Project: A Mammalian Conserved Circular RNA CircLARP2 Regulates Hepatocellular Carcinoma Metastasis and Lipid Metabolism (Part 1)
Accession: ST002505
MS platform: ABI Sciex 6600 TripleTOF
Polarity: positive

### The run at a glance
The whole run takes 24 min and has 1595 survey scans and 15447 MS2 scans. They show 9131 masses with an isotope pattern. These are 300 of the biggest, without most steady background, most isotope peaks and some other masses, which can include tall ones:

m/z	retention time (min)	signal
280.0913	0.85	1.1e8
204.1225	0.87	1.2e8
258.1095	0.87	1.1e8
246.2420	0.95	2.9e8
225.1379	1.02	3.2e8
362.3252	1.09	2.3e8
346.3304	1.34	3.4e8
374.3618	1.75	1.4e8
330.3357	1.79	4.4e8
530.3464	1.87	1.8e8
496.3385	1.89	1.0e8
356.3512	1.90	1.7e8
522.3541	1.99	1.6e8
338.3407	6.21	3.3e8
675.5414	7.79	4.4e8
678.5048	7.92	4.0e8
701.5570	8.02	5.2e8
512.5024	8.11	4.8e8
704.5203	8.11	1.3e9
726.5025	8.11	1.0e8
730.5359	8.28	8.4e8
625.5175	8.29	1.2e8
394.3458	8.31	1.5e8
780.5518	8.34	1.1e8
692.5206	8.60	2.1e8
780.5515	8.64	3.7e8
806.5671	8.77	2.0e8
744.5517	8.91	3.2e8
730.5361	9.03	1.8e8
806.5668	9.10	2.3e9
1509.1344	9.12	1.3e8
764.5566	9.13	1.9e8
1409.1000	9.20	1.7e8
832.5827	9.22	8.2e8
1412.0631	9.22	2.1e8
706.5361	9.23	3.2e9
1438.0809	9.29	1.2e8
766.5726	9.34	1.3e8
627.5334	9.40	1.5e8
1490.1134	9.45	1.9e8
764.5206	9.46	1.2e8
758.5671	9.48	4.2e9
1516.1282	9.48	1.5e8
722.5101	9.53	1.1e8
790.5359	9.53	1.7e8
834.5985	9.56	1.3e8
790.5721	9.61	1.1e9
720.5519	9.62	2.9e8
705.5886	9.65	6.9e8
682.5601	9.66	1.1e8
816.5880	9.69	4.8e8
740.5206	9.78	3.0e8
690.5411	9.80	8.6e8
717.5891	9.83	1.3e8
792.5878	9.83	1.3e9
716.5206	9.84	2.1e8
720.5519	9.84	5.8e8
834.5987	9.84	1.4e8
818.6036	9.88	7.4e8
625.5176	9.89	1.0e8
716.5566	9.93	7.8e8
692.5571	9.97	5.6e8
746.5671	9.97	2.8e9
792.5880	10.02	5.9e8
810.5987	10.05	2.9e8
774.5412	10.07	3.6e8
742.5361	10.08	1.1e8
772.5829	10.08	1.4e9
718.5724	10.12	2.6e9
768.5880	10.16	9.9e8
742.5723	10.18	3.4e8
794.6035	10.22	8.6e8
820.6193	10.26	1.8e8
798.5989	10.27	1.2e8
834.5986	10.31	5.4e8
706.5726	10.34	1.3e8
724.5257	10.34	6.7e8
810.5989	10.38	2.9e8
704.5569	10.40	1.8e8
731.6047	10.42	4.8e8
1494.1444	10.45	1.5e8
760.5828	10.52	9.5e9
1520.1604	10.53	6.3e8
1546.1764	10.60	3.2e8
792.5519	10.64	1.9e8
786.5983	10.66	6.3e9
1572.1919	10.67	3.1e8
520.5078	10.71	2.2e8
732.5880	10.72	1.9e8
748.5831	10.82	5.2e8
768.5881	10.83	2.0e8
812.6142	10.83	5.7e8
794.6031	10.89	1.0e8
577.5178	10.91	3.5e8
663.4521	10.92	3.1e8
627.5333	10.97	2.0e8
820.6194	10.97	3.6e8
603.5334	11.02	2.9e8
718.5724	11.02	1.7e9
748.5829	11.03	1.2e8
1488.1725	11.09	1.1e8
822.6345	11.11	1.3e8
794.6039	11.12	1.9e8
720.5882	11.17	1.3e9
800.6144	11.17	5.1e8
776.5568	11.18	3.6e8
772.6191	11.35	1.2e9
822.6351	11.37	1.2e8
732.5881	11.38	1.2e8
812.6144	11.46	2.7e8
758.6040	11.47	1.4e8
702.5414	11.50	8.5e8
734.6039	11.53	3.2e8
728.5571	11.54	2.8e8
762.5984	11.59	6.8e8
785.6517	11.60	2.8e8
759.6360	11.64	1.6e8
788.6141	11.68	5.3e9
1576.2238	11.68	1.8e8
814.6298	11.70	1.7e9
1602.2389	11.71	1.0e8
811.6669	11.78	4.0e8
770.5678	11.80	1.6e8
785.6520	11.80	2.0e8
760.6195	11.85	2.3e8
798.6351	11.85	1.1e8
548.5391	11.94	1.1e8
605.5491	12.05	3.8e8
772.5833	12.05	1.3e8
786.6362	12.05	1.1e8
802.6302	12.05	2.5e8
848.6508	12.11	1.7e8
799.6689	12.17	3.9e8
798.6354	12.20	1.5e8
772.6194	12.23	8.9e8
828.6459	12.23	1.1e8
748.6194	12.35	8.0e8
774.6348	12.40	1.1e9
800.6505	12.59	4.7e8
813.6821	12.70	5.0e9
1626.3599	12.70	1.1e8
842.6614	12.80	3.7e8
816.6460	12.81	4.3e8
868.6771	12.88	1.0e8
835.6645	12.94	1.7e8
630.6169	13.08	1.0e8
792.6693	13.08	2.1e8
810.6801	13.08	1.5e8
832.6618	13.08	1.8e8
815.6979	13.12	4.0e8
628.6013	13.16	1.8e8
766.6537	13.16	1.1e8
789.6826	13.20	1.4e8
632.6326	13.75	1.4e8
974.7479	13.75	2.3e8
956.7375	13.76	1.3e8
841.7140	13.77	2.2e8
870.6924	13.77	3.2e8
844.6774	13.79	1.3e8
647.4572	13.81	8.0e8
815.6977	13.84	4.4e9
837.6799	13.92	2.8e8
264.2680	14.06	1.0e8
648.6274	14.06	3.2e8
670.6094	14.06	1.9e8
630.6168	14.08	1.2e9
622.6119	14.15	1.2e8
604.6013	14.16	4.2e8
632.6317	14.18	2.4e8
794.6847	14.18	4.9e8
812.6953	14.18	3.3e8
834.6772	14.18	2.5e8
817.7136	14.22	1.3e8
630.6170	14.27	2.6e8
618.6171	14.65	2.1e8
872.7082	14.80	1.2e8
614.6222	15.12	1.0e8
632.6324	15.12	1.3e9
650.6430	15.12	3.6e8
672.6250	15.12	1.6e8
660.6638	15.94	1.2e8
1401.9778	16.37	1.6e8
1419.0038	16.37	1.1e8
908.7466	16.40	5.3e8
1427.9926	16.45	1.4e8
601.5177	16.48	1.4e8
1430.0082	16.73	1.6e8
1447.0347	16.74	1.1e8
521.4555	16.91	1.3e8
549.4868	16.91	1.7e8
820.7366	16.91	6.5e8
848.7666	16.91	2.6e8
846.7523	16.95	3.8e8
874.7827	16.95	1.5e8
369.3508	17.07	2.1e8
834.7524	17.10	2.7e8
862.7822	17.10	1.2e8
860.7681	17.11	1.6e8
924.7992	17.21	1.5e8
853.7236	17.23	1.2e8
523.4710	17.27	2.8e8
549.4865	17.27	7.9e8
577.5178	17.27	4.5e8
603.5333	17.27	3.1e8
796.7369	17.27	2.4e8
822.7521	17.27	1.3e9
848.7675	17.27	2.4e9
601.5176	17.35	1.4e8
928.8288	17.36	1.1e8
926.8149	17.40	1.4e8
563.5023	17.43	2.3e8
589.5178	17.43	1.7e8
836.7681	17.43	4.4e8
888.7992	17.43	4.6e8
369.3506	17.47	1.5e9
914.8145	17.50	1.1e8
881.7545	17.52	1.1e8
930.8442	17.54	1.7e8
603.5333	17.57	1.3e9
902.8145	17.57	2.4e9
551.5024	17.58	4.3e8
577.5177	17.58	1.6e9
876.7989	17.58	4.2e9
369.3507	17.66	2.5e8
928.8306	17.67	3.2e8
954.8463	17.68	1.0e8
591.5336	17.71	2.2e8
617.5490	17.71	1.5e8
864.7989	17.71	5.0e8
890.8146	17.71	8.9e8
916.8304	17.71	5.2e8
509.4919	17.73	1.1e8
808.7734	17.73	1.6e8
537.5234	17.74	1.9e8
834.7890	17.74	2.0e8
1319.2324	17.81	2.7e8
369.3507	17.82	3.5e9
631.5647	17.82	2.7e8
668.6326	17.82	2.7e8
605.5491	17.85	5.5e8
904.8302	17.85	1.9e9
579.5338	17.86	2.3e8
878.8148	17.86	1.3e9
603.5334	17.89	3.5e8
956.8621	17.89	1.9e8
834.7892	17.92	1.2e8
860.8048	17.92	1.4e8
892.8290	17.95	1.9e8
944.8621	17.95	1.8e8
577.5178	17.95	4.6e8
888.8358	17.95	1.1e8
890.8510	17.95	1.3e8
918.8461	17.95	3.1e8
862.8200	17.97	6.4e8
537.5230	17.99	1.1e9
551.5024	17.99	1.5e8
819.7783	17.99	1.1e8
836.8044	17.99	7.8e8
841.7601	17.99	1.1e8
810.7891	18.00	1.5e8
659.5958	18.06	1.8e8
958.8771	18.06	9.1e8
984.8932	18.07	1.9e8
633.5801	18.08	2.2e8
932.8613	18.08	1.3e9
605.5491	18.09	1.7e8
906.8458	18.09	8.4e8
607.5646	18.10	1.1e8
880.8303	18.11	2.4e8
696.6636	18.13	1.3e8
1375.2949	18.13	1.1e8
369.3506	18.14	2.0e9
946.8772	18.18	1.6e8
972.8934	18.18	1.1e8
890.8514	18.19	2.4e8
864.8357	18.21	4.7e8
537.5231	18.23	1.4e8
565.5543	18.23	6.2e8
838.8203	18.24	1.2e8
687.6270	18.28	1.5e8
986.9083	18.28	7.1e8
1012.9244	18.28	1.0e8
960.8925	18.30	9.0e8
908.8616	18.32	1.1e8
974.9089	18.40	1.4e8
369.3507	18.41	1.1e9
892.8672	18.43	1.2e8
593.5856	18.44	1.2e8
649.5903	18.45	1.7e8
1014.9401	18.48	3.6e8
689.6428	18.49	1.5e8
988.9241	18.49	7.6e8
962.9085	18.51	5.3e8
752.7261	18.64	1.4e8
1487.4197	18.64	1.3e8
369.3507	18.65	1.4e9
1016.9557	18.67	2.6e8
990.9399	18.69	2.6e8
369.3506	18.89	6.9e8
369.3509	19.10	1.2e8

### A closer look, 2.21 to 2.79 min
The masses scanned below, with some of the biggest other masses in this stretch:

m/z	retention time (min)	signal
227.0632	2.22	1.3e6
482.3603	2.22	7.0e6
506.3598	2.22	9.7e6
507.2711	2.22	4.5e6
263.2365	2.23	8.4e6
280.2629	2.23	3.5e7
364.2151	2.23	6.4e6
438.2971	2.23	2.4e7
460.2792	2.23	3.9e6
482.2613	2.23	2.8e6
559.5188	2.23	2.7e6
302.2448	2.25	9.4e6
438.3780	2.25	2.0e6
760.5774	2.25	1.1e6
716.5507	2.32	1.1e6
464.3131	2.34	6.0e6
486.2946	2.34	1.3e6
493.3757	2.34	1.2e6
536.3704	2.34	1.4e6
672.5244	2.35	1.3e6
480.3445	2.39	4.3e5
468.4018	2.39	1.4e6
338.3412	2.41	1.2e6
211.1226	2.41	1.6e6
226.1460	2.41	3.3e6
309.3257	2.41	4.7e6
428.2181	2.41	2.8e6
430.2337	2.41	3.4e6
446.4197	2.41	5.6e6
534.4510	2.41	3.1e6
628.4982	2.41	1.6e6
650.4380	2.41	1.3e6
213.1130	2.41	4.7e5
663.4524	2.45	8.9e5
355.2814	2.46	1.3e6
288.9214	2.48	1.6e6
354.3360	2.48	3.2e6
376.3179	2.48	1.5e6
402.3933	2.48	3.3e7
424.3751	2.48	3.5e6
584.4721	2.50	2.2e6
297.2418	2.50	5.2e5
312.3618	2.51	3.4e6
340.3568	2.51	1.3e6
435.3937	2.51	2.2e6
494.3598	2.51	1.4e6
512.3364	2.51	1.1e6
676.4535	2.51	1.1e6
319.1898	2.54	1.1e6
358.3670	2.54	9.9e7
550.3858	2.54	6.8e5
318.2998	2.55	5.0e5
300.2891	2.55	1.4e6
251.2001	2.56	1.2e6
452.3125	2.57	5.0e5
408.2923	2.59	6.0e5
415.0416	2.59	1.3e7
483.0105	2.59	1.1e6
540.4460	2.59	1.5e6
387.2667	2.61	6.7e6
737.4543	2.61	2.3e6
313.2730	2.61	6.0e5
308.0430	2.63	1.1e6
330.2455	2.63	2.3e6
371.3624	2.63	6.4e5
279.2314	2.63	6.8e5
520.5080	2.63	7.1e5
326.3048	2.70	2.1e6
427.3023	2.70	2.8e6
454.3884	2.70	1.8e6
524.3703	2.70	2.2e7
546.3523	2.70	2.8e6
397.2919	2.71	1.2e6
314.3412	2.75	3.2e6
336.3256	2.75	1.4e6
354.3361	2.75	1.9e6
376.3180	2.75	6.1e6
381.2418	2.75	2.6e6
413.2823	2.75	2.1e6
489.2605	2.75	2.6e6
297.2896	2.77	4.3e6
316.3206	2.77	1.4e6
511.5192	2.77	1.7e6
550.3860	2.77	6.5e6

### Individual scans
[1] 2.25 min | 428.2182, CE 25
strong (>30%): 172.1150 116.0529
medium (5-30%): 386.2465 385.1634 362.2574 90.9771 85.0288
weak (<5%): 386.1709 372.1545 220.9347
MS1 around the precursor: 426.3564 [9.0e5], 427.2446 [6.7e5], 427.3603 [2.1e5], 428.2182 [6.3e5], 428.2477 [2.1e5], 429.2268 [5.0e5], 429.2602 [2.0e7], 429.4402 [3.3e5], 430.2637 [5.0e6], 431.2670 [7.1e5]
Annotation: Low-mass fragments fit 85.0288 C4H5O2+. Formula candidates: C24H34N3S2+, score 0.09.

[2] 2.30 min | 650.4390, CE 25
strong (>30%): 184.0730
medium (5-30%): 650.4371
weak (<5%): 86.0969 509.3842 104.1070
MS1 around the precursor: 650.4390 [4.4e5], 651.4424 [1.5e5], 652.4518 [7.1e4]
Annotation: Likely the lipid PC 25:1;O (C33H64NO9P, [M+H]+). Confidence 0.73.
Peak assignments: 184.0730 C5H15NO4P+; 650.4371 precursor

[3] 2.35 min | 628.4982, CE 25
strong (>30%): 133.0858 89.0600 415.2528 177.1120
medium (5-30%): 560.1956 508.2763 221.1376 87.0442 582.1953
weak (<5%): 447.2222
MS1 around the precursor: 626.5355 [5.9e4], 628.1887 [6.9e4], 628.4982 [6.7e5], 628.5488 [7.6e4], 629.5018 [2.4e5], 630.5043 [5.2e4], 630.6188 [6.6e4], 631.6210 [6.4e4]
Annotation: Tentatively CCCCCCCCCCCCCCOCCOCCOCCOCCOCCOCCOCCOCCOCCO or a related isomer (C32H66O10, [M+NH4]+). Confidence 0.63. Class: Organooxygen compounds.
Peak assignments: 87.0442 C4H7O2+; 89.0600 C4H9O2+; 133.0858 C6H13O3+; 177.1120 C8H17O4+; 221.1376 C10H21O5+; 415.2528 C18H39O10+

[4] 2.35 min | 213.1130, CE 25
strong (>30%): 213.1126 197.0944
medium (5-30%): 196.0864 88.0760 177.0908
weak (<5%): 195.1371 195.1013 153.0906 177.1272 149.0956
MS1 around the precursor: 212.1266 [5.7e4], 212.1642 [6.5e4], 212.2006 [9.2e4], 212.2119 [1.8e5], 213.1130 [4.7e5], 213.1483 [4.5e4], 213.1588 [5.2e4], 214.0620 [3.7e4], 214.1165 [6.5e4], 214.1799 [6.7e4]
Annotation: Likely formula C12H12N4 ([M+H]+, ion C12H13N4+). Confidence 0.86.
Peak assignments: 196.0864 C12H10N3+ (loss of NH3); 197.0944 C12H11N3+•; 213.1126 precursor
Structure candidates for C12H12N4 [M+H]+, most likely first: 0.13 carbazole-3,6,9-triamine, Nc1ccc2c(c1)c1cc(N)ccc1n2N; 0.10 carbazole-2,7,9-triamine, Nc1ccc2c3ccc(N)cc3n(N)c2c1; 0.05 5,10-dihydrophenazine-2,8-diamine, Nc1ccc2c(c1)Nc1cc(N)ccc1N2; 0.05 biphenylene-2,3,6,7-tetramine, Nc1cc2c(cc1N)-c1cc(N)c(N)cc1-2; 0.67 not listed

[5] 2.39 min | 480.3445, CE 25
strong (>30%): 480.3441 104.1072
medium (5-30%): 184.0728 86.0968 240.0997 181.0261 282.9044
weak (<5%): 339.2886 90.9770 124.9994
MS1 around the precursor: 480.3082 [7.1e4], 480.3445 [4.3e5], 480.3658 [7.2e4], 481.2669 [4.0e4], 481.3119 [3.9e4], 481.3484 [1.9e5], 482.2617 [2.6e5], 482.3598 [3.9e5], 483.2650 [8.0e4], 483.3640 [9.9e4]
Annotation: Likely formula C24H50NO6P ([M+H]+, ion C24H51NO6P+). Confidence 0.93. Class: Glycerophospholipids.
Peak assignments: 86.0968 C5H12N+; 104.1072 C5H14NO+; 124.9994 C2H6O4P+; 181.0261 C5H10O5P+; 184.0728 C5H15NO4P+; 240.0997 C8H19NO5P+; 339.2886 C21H39O3+; 480.3441 precursor

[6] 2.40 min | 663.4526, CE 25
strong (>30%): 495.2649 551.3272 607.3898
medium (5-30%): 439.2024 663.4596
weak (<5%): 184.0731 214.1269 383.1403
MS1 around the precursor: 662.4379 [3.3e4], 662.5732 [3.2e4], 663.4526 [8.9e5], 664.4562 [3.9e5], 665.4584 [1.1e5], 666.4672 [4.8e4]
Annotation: Tris(2,4-di-tert-butylphenyl)phosphate, C42H63O4P, [M+H]+, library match (level 2). SMILES CC(C)(C)c1ccc(OP(=O)(Oc2ccc(C(C)(C)C)cc2C(C)(C)C)Oc2ccc(C(C)(C)C)cc2C(C)(C)C)c(C(C)(C)C)c1. Compound class: Organic phosphoric acids and derivatives.
Peak assignments: 383.1403 C22H24O4P+; 439.2024 C26H32O4P+; 495.2649 C30H40O4P+ (loss of C12H24); 551.3272 C34H48O4P+ (loss of C8H16); 607.3898 C38H56O4P+ (loss of C4H8); 663.4596 precursor

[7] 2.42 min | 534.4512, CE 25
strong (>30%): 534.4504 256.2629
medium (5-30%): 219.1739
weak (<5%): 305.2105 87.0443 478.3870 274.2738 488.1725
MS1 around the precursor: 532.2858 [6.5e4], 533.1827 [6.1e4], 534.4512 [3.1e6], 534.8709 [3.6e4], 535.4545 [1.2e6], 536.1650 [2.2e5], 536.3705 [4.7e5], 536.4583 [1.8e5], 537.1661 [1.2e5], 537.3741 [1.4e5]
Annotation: Best ion formula, uncertain: C33H60NO4+. Confidence 0.52.
Peak assignments: 219.1739 C15H23O+; 256.2629 C16H34NO+; 305.2105 C19H29O3+; 534.4504 precursor

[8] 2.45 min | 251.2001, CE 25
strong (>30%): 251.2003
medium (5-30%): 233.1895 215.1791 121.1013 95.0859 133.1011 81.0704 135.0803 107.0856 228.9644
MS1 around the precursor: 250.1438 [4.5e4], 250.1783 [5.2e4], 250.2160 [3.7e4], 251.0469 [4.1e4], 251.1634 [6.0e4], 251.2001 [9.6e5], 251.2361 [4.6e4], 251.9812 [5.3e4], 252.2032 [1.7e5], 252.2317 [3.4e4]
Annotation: Ion formula C16H27O2+; adduct and structure open. Confidence 1.00.
Peak assignments: 81.0704 C6H9+ (loss of C10H18O2); 95.0859 C7H11+ (loss of C9H16O2); 107.0856 C8H11+ (loss of C8H16O2); 121.1013 C9H13+ (loss of C7H14O2); 133.1011 C10H13+ (loss of C6H14O2); 135.0803 C9H11O+ (loss of C7H16O); 215.1791 C16H23+ (loss of 2 H2O); 233.1895 C16H25O+ (loss of H2O); 251.2003 precursor

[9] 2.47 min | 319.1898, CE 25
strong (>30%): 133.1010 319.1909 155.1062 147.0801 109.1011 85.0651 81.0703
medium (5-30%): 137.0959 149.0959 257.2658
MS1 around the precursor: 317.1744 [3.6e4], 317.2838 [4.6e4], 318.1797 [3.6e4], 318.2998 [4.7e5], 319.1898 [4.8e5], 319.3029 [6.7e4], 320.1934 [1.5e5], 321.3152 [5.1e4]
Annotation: Ion formula C19H27O4+; adduct and structure open. Confidence 0.96.
Peak assignments: 81.0703 C6H9+; 85.0651 C5H9O+; 109.1011 C8H13+; 133.1010 C10H13+ (loss of C9H14O4); 137.0959 C9H13O+ (loss of C10H14O3); 147.0801 C10H11O+ (loss of C9H16O3); 149.0959 C10H13O+ (loss of C9H14O3); 155.1062 C9H15O2+ (loss of C10H12O2); 319.1909 precursor

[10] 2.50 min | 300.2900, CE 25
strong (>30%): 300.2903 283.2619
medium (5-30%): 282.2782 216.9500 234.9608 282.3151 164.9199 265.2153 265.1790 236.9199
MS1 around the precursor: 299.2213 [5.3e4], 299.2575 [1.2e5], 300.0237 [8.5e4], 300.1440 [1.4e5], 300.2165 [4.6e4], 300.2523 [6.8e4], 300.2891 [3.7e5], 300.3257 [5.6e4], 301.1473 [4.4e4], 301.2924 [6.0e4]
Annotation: Ion formula C18H38NO2+; adduct and structure open. The spectrum may be mixed.

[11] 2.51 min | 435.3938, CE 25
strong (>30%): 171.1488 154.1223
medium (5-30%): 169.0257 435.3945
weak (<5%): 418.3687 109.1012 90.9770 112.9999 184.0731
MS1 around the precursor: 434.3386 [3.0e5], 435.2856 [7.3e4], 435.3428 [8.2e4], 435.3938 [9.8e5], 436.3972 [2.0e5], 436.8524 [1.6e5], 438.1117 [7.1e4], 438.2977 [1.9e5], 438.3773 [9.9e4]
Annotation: Ion formula C27H51N2O2+; adduct and structure open. Confidence 1.00.
Peak assignments: 154.1223 C9H16NO+; 171.1488 C9H19N2O+; 418.3687 C27H48NO2+ (loss of NH3); 435.3945 precursor

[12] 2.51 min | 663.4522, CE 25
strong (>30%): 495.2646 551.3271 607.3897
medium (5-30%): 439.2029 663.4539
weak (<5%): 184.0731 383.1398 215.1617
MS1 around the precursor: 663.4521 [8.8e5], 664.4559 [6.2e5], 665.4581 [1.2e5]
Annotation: Neutral formula C42H63O4P ([M+H]+); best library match Tris(2,4-di-tert-butylphenyl)phosphate, SMILES CC(C)(C)c1ccc(OP(=O)(Oc2ccc(C(C)(C)C)cc2C(C)(C)C)Oc2ccc(C(C)(C)C)cc2C(C)(C)C)c(C(C)(C)C)c1. (Organic acids and derivatives > Organic phosphoric acids and derivatives).
Peak assignments: 383.1398 C22H24O4P+; 439.2029 C26H32O4P+; 495.2646 C30H40O4P+ (loss of C12H24); 551.3271 C34H48O4P+ (loss of C8H16); 607.3897 C38H56O4P+ (loss of C4H8); 663.4539 precursor

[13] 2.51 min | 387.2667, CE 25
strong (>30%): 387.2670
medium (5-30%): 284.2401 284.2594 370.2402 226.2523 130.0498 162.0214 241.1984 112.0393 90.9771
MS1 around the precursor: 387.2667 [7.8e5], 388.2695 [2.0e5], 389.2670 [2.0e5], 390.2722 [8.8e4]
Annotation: Likely formula C20H38N2O3S ([M+H]+, ion C20H39N2O3S+). Confidence 0.95. Class: Carboxylic acids and derivatives.
Peak assignments: 112.0393 C5H6NO2+; 130.0498 C5H8NO3+; 226.2523 C15H32N+ (loss of C5H7NO3S); 241.1984 C15H29S+ (loss of C5H10N2O3); 284.2401 C17H34NS+ (loss of C3H5NO3); 284.2594 C17H34NO2+ (loss of C3H5NOS); 370.2402 C20H36NO3S+ (loss of NH3); 387.2670 precursor
Structure candidates for C20H38N2O3S [M+H]+, most likely first: 0.19 CCCCCCCCCCCCCCC1NC(C(=O)NCC(=O)O)CS1 (in silico); 0.81 not listed

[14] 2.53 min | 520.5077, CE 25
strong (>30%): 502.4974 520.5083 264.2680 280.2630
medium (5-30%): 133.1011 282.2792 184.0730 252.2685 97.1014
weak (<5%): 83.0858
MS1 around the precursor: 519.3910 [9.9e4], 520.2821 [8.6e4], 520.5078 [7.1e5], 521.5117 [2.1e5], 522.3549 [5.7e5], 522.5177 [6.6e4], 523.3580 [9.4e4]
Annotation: ceramide; Cer 18:1;O2/16:0; C34H67NO3; [M+H-H2O]+.
Peak assignments: 83.0858 C6H11+; 97.1014 C7H13+; 133.1011 C10H13+; 252.2685 C17H34N+; 264.2680 C18H34N+; 280.2630 C18H34NO+; 282.2792 C18H36NO+; 502.4974 C34H64NO+ (loss of H2O); 520.5083 precursor

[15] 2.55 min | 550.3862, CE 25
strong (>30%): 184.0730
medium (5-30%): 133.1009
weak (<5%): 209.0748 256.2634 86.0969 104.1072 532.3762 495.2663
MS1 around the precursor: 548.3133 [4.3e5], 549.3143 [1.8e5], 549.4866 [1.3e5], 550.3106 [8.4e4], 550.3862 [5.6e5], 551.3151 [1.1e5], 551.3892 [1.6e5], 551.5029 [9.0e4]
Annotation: Lipid LPC 20:1 (C28H56NO7P, [M+H]+); chains and positions are not fixed. Confidence 0.97.
Peak assignments: 133.1009 C10H13+; 184.0730 C5H15NO4P+

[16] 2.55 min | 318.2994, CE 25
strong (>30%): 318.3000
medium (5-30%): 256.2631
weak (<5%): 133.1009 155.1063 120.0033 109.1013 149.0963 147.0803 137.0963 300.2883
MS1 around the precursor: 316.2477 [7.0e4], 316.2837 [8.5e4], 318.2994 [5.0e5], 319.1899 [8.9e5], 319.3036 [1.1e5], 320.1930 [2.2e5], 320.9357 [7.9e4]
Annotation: Likely formula C18H39NO3 ([M+H]+, ion C18H40NO3+). Confidence 0.80.
Peak assignments: 109.1013 C8H13+; 133.1009 C10H13+; 137.0963 C9H13O+; 155.1063 C9H15O2+; 256.2631 C16H34NO+ (loss of C2H6O2); 318.3000 precursor

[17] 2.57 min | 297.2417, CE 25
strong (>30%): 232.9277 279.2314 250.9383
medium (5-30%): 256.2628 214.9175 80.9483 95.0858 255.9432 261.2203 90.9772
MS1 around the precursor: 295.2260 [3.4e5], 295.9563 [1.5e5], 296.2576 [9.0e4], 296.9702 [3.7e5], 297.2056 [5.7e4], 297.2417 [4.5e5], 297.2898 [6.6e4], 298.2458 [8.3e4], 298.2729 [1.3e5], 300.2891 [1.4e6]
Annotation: Ion formula C18H33O3+; adduct and structure open. Much of the strong signal is not assigned to this ion. The spectrum may be mixed.

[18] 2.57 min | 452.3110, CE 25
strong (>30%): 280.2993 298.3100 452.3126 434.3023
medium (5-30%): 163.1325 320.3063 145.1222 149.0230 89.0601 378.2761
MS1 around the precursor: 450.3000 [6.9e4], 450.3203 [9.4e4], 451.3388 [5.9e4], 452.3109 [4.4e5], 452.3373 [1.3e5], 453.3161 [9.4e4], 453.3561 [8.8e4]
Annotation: A weak lead: LPE O-17:1, C22H46NO6P, [M+H]+. A better scan would help confirm this. Confidence 0.66.
Peak assignments: 145.1222 C8H17O2+; 149.0230 C8H5O3+; 163.1325 C8H19O3+; 280.2993 C19H38N+ (loss of C3H9O6P); 298.3100 C19H40NO+ (loss of C3H7O5P); 378.2761 C19H41NO4P+ (loss of C3H6O2); 434.3023 C22H45NO5P+ (loss of H2O); 452.3126 precursor

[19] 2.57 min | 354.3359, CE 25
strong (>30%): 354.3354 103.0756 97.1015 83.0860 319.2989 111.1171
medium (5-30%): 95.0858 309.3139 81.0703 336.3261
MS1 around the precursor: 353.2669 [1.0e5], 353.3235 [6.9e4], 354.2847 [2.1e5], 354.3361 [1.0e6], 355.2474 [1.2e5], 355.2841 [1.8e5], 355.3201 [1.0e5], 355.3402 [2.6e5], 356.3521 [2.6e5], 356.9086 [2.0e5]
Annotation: Ion formula C22H44NO2+; adduct and structure open. Confidence 0.96.
Peak assignments: 81.0703 C6H9+; 83.0860 C6H11+; 95.0858 C7H11+; 97.1015 C7H13+; 103.0756 C5H11O2+; 111.1171 C8H15+; 319.2989 C22H39O+ (loss of H2O + NH3); 336.3261 C22H42NO+ (loss of H2O); 354.3354 precursor

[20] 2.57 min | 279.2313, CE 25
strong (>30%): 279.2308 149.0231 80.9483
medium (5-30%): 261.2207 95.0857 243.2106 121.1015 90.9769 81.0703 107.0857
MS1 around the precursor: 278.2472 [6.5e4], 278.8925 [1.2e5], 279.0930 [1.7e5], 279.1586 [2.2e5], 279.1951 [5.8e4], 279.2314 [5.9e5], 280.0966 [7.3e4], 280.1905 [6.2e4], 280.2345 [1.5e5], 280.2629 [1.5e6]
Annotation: Ion formula C18H31O2+; adduct and structure open.

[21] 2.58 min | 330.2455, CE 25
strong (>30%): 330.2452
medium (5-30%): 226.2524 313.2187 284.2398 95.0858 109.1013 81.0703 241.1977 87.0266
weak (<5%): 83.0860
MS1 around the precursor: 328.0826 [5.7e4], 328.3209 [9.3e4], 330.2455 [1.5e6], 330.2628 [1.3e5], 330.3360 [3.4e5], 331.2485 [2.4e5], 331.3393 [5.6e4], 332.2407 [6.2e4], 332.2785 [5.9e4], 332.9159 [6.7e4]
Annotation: Likely formula C18H35NO2S ([M+H]+, ion C18H36NO2S+). Confidence 0.93. Class: Carboxylic acids and derivatives.
Peak assignments: 81.0703 C6H9+; 83.0860 C6H11+; 87.0266 C4H7S+; 95.0858 C7H11+; 109.1013 C8H13+; 226.2524 C15H32N+ (loss of C3H4O2S); 241.1977 C15H29S+ (loss of C3H7NO2); 284.2398 C17H34NS+ (loss of CH2O2); 330.2452 precursor
Structure candidates for C18H35NO2S [M+H]+, most likely first: 0.20 CCCCCCCCCCCCCCC1NC(C(=O)O)CS1 (in silico); 0.80 not listed

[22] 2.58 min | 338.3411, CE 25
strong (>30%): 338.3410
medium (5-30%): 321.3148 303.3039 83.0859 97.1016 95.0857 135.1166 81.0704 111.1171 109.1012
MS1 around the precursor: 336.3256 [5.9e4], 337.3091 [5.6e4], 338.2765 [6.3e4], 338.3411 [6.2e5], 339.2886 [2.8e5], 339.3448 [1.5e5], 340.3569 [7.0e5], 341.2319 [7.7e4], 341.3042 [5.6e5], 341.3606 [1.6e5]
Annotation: Likely formula C22H43NO ([M+H]+, ion C22H44NO+). Confidence 0.96. Class: Fatty Acyls.
Peak assignments: 81.0704 C6H9+; 83.0859 C6H11+; 95.0857 C7H11+; 97.1016 C7H13+; 109.1012 C8H13+; 111.1171 C8H15+; 135.1166 C10H15+; 303.3039 C22H39+ (loss of H2O + NH3); 321.3148 C22H41O+ (loss of NH3); 338.3410 precursor

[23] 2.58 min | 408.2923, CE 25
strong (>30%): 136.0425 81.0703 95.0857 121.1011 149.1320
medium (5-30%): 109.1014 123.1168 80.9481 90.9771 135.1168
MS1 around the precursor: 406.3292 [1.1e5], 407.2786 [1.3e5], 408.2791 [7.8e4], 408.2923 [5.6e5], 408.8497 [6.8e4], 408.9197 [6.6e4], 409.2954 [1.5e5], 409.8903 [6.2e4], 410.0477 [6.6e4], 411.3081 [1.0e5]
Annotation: Likely formula C24H41NO2S ([M+H]+, ion C24H42NO2S+). Confidence 0.93. Class: Prenol lipids.
Peak assignments: 81.0703 C6H9+; 95.0857 C7H11+; 109.1014 C8H13+; 121.1011 C9H13+; 123.1168 C9H15+; 135.1168 C10H15+; 136.0425 C4H10NO2S+; 149.1320 C11H17+
Structure candidates for C24H41NO2S [M+H]+, most likely first: 0.37 COC(=O)C(N)CSCC=C(C)CCC=C(C)CCC=C(C)CCC=C(C)C; 0.04 COC(=O)C(CS)NCC=C(C)CCC=C(C)CCC=C(C)CCC=C(C)C; 0.03 COC(=O)C(N)CSC(C=C(C)CCC=C(C)C)CC=C(C)CCC=C(C)C; 0.56 not listed

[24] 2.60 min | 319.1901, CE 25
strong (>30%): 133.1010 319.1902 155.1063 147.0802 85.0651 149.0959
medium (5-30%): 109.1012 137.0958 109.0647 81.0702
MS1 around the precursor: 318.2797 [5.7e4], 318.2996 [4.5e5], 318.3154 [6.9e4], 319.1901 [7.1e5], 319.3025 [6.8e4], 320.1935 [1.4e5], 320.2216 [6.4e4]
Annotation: Ion formula C19H27O4+; adduct and structure open. Confidence 0.96.
Peak assignments: 81.0702 C6H9+; 85.0651 C5H9O+; 109.0647 C7H9O+; 109.1012 C8H13+; 133.1010 C10H13+ (loss of C9H14O4); 137.0958 C9H13O+ (loss of C10H14O3); 147.0802 C10H11O+ (loss of C9H16O3); 149.0959 C10H13O+ (loss of C9H14O3); 155.1063 C9H15O2+ (loss of C10H12O2); 319.1902 precursor

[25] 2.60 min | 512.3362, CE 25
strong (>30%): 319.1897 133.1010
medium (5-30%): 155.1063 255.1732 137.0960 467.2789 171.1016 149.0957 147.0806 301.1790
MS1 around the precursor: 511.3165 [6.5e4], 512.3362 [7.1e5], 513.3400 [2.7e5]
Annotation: Precursor ion composition C31H46NO5+; no structure assigned.
Peak assignments: 133.1010 C10H13+; 137.0960 C9H13O+; 147.0806 C10H11O+; 149.0957 C10H13O+; 155.1063 C9H15O2+; 171.1016 C9H15O3+; 301.1790 C19H25O3+; 319.1897 C19H27O4+ (loss of C12H19NO); 467.2789 C29H39O5+ (loss of C2H7N)

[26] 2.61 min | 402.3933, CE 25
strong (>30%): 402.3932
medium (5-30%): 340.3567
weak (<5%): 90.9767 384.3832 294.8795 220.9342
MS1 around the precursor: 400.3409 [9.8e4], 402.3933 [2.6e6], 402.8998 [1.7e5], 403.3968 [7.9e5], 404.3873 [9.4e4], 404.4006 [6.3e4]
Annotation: Likely formula C24H51NO3 ([M+H]+, ion C24H52NO3+). Confidence 0.80.
Peak assignments: 340.3567 C22H46NO+ (loss of C2H6O2); 384.3832 C24H50NO2+ (loss of H2O); 402.3932 precursor
Structure candidates for C24H51NO3 [M+H]+, most likely first: 0.12 2-[2-(2-hydroxyethoxy)ethyl-octadecylamino]ethanol, CCCCCCCCCCCCCCCCCCN(CCO)CCOCCO; 0.88 not listed

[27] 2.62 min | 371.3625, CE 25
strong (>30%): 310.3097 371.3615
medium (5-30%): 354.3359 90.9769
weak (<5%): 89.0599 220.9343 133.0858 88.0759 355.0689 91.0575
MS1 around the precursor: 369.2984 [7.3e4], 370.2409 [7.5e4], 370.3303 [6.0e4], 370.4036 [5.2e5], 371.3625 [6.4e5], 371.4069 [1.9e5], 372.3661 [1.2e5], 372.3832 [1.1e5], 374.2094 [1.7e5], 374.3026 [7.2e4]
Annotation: Likely formula C22H46N2O2 ([M+H]+, ion C22H47N2O2+). Confidence 0.98.
Peak assignments: 310.3097 C20H40NO+ (loss of C2H7NO); 354.3359 C22H44NO2+ (loss of NH3); 371.3615 precursor
Structure candidates for C22H46N2O2 [M+H]+, most likely first: 0.43 N-[2-(2-hydroxyethylamino)ethyl]octadecanamide, CCCCCCCCCCCCCCCCCC(=O)NCCNCCO; 0.16 N-(2-aminoethyl)-N-(2-hydroxyethyl)octadecanamide, CCCCCCCCCCCCCCCCCC(=O)N(CCN)CCO; 0.41 not listed

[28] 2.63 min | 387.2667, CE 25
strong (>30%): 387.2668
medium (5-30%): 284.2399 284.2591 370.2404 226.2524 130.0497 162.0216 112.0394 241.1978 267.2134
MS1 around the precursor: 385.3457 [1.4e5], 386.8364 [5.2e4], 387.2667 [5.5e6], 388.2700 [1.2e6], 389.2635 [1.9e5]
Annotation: Likely formula C20H38N2O3S ([M+H]+, ion C20H39N2O3S+). Confidence 0.95. Class: Carboxylic acids and derivatives.
Peak assignments: 112.0394 C5H6NO2+; 130.0497 C5H8NO3+; 162.0216 C5H8NO3S+; 226.2524 C15H32N+ (loss of C5H7NO3S); 241.1978 C15H29S+ (loss of C5H10N2O3); 267.2134 C17H31S+ (loss of C3H8N2O3); 284.2399 C17H34NS+ (loss of C3H5NO3); 284.2591 C17H34NO2+ (loss of C3H5NOS); 370.2404 C20H36NO3S+ (loss of NH3); 387.2668 precursor
Structure candidates for C20H38N2O3S [M+H]+, most likely first: 0.19 CCCCCCCCCCCCCCC1NC(C(=O)NCC(=O)O)CS1 (in silico); 0.81 not listed

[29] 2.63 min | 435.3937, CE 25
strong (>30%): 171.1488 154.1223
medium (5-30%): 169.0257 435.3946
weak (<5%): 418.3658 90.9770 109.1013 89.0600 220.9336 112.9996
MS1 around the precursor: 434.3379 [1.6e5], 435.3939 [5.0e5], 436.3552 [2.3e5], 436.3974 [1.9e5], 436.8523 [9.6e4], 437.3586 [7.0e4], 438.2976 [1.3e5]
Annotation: Ion formula C27H51N2O2+; adduct and structure open. Confidence 1.00.
Peak assignments: 154.1223 C9H16NO+; 171.1488 C9H19N2O+; 435.3946 precursor

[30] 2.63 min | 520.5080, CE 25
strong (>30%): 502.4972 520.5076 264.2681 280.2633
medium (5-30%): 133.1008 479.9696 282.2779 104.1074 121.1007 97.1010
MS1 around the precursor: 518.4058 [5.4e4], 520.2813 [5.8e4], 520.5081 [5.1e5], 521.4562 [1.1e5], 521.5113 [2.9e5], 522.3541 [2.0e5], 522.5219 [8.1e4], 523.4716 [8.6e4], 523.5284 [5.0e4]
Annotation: The fragments point to ceramide: Cer 18:1;O2/16:0, C34H67NO3, [M+H-H2O]+.
Peak assignments: 97.1010 C7H13+; 121.1007 C9H13+; 133.1008 C10H13+; 264.2681 C18H34N+; 280.2633 C18H34NO+; 502.4972 C34H64NO+ (loss of H2O); 520.5076 precursor

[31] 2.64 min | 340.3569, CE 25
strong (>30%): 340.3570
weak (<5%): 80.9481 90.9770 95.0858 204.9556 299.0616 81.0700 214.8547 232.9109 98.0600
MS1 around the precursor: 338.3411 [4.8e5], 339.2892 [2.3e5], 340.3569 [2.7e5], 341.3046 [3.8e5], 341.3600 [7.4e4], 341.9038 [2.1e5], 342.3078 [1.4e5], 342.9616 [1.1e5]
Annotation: Appears at about the same time as scan 26, whose fragments include this mass, so it may be a piece formed before the scan. Going by this scan only: Best ion formula, uncertain: C22H46NO+. Another ion of the same compound would help confirm this.

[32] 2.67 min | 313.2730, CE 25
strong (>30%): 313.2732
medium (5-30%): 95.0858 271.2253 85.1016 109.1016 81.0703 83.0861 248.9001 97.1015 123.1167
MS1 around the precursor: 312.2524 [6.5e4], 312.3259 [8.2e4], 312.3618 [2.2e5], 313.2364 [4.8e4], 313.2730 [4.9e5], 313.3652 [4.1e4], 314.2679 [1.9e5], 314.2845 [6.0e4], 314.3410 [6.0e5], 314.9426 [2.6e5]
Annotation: Ion formula C19H37O3+; adduct and structure open. Possibly formed in the source. Confidence 1.00.
Peak assignments: 81.0703 C6H9+; 83.0861 C6H11+; 85.1016 C6H13+; 95.0858 C7H11+; 97.1015 C7H13+; 109.1016 C8H13+; 123.1167 C9H15+ (loss of C10H22O3); 313.2732 precursor

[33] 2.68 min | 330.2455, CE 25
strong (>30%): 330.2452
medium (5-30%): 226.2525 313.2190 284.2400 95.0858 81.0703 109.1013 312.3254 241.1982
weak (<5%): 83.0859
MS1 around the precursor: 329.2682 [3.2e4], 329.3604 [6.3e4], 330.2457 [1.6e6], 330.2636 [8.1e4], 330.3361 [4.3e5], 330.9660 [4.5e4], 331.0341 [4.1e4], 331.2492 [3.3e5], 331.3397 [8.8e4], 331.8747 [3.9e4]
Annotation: Likely formula C18H35NO2S ([M+H]+, ion C18H36NO2S+). Confidence 0.93. Class: Carboxylic acids and derivatives.
Peak assignments: 81.0703 C6H9+; 83.0859 C6H11+; 95.0858 C7H11+; 109.1013 C8H13+; 226.2525 C15H32N+ (loss of C3H4O2S); 241.1982 C15H29S+ (loss of C3H7NO2); 284.2400 C17H34NS+ (loss of CH2O2); 313.2190 C18H33O2S+ (loss of NH3); 330.2452 precursor
Structure candidates for C18H35NO2S [M+H]+, most likely first: 0.20 CCCCCCCCCCCCCCC1NC(C(=O)O)CS1 (in silico); 0.80 not listed

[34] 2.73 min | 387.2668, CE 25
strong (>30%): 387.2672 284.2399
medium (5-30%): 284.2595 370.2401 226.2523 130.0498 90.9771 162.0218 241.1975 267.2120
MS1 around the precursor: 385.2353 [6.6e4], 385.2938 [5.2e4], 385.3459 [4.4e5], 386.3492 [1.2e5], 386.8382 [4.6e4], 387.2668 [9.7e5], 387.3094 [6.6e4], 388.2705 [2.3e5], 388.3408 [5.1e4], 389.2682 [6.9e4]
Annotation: Likely formula C20H38N2O3S ([M+H]+, ion C20H39N2O3S+). Confidence 0.95. Class: Carboxylic acids and derivatives.
Peak assignments: 130.0498 C5H8NO3+; 162.0218 C5H8NO3S+; 226.2523 C15H32N+ (loss of C5H7NO3S); 284.2399 C17H34NS+ (loss of C3H5NO3); 284.2595 C17H34NO2+ (loss of C3H5NOS); 370.2401 C20H36NO3S+ (loss of NH3); 387.2672 precursor
Structure candidates for C20H38N2O3S [M+H]+, most likely first: 0.19 CCCCCCCCCCCCCCC1NC(C(=O)NCC(=O)O)CS1 (in silico); 0.81 not listed

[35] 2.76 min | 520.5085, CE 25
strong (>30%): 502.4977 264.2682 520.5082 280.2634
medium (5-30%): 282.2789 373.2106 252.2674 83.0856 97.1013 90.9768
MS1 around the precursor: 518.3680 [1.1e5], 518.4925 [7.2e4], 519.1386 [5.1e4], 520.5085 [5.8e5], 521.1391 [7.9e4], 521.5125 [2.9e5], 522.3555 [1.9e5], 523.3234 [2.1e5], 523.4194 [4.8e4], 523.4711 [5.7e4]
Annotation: [M+H-H2O]+ of Cer 18:1;O2/16:0, C34H67NO3 (rule-based lipid annotation).
Peak assignments: 83.0856 C6H11+; 97.1013 C7H13+; 264.2682 C18H34N+; 280.2634 C18H34NO+; 282.2789 C18H36NO+; 502.4977 C34H64NO+ (loss of H2O); 520.5082 precursor

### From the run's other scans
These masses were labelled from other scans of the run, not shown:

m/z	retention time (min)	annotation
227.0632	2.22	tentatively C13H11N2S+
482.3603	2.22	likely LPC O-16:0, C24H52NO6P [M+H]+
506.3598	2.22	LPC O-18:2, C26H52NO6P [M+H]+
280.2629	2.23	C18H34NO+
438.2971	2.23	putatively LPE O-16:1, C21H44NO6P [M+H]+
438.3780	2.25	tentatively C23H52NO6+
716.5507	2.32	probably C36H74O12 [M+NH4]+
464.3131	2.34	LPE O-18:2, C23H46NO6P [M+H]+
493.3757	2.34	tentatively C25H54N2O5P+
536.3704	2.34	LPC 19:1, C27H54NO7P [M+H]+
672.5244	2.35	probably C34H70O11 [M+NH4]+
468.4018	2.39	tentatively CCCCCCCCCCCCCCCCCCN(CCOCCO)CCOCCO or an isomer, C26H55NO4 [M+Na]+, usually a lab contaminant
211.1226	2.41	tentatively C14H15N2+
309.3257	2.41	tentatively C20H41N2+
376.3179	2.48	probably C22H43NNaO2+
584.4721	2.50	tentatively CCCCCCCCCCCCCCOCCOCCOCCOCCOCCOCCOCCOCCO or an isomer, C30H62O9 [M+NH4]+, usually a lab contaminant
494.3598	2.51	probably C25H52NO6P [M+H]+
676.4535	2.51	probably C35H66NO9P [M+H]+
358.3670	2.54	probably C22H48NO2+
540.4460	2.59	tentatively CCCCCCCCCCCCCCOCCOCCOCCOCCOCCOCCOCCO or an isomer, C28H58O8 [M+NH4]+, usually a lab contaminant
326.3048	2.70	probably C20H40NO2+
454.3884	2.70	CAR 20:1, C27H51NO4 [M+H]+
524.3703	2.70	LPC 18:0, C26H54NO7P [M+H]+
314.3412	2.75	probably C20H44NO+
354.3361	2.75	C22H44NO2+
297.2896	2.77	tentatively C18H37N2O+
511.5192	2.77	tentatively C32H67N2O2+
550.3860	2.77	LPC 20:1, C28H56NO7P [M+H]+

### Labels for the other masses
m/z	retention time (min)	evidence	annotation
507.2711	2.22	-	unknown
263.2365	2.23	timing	probably [M+H-NH3]+ of the molecule that gives 280.2629 (C18H33NO)
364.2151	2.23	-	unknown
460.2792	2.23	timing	probably [M+Na]+ of the molecule that gives 438.2971 (putatively LPE O-16:1)
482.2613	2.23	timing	probably [M+2Na-H]+ of the molecule that gives 438.2971 (putatively LPE O-16:1)
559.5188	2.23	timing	probably [2M+H]+ of the molecule that gives 280.2629 (C18H33NO)
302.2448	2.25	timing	probably [M+Na]+ of the molecule that gives 280.2629 (C18H33NO)
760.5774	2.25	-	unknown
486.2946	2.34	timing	probably [M+Na]+ of the molecule that gives 464.3131 (LPE O-18:2)
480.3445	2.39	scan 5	probably C24H50NO6P [M+H]+
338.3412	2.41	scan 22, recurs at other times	probably C22H43NO [M+H]+ (perhaps background, or a peak's tail)
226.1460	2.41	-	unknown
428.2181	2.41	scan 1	unknown
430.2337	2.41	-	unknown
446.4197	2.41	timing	probably [M+H]+ of the molecule that gives 468.4018 (tentatively CCCCCCCCCCCCCCCCCCN(CCOCCO)CCOCCO or an isomer), usually a lab contaminant
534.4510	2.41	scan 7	tentatively C33H60NO4+
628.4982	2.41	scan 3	tentatively CCCCCCCCCCCCCCOCCOCCOCCOCCOCCOCCOCCOCCOCCO or an isomer, C32H66O10 [M+NH4]+, usually a lab contaminant
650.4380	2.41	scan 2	likely PC 25:1;O, C33H64NO9P [M+H]+
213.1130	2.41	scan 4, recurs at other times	probably C12H12N4 [M+H]+ (perhaps background, or a peak's tail)
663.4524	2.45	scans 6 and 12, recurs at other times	putatively Tris(2,4-di-tert-butylphenyl)phosphate, C42H63O4P [M+H]+, usually a lab contaminant (perhaps background, or a peak's tail)
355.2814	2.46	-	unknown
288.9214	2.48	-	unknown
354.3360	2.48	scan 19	C22H44NO2+
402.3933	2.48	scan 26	probably C24H51NO3 [M+H]+
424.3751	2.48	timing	probably [M+Na]+ of the molecule that gives 402.3933 (C24H51NO3)
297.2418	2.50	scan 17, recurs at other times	probably C18H33O3+ (the spectrum may be mixed) (perhaps background, or a peak's tail)
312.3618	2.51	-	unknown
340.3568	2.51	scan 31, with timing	C22H46NO+, probably an in-source fragment of the molecule that gives 402.3933 (C24H51NO3)
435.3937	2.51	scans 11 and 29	C27H51N2O2+
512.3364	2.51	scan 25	C31H46NO5+
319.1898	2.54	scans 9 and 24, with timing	C19H27O4+, probably an in-source fragment of the molecule that gives 512.3364 (C31H46NO5+)
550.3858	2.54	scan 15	LPC 20:1, C28H56NO7P [M+H]+
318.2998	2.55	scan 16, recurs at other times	probably C18H39NO3 [M+H]+ (perhaps background, or a peak's tail)
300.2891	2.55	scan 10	probably C18H38NO2+ (the spectrum may be mixed)
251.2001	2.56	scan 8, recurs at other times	C16H27O2+ (perhaps background, or a peak's tail)
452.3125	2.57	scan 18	tentatively LPE O-17:1, C22H46NO6P [M+H]+
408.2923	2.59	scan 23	probably C24H41NO2S [M+H]+
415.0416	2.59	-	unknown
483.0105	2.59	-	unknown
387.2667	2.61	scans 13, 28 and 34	probably C20H38N2O3S [M+H]+
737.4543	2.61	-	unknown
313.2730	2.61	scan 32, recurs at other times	C19H37O3+ (perhaps background, or a peak's tail)
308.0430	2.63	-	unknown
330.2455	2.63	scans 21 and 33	probably C18H35NO2S [M+H]+
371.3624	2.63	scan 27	probably C22H46N2O2 [M+H]+
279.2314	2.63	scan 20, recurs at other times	probably C18H31O2+ (perhaps background, or a peak's tail)
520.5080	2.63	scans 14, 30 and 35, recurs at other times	Cer 18:1;O2/16:0, C34H67NO3 [M+H-H2O]+ (perhaps background, or a peak's tail)
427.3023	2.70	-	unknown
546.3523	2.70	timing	probably [M+Na]+ of the molecule that gives 524.3703 (LPC 18:0)
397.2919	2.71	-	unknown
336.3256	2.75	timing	probably [M+H-H2O]+ of the molecule that gives 354.3361 (C22H43NO2)
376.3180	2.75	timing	probably [M+Na]+ of the molecule that gives 354.3361 (C22H43NO2)
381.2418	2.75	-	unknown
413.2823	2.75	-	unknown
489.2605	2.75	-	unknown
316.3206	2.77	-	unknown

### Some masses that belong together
- At 2.23 min, 3 masses probably come from one molecule, putatively LPE O-16:1 (C21H44NO6P): 438.2971 [M+H]+, 460.2792 [M+Na]+ and 482.2613 [M+2Na-H]+.
- At 2.23 min, 4 masses probably come from one molecule, C18H33NO: 280.2629 [M+H]+, 302.2448 [M+Na]+, 559.5188 [2M+H]+ and 263.2365 [M+H-NH3]+.
- At 2.34 min, 2 masses probably come from one molecule, LPE O-18:2 (C23H46NO6P): 464.3131 [M+H]+ and 486.2946 [M+Na]+.
- At 2.39 min, 2 masses probably come from one molecule, tentatively CCCCCCCCCCCCCCCCCCN(CCOCCO)CCOCCO or an isomer (C26H55NO4), usually a lab contaminant: 468.4018 [M+Na]+ and 446.4197 [M+H]+.
- At 2.48 min, 3 masses probably come from one molecule, C24H51NO3: 402.3933 [M+H]+, 424.3751 [M+Na]+ and 340.3568 fragment.
- At 2.70 min, 2 masses probably come from one molecule, LPC 18:0 (C26H54NO7P): 524.3703 [M+H]+ and 546.3523 [M+Na]+.
- At 2.75 min, 3 masses probably come from one molecule, C22H43NO2: 354.3361 [M+H]+, 376.3180 [M+Na]+ and 336.3256 [M+H-H2O]+.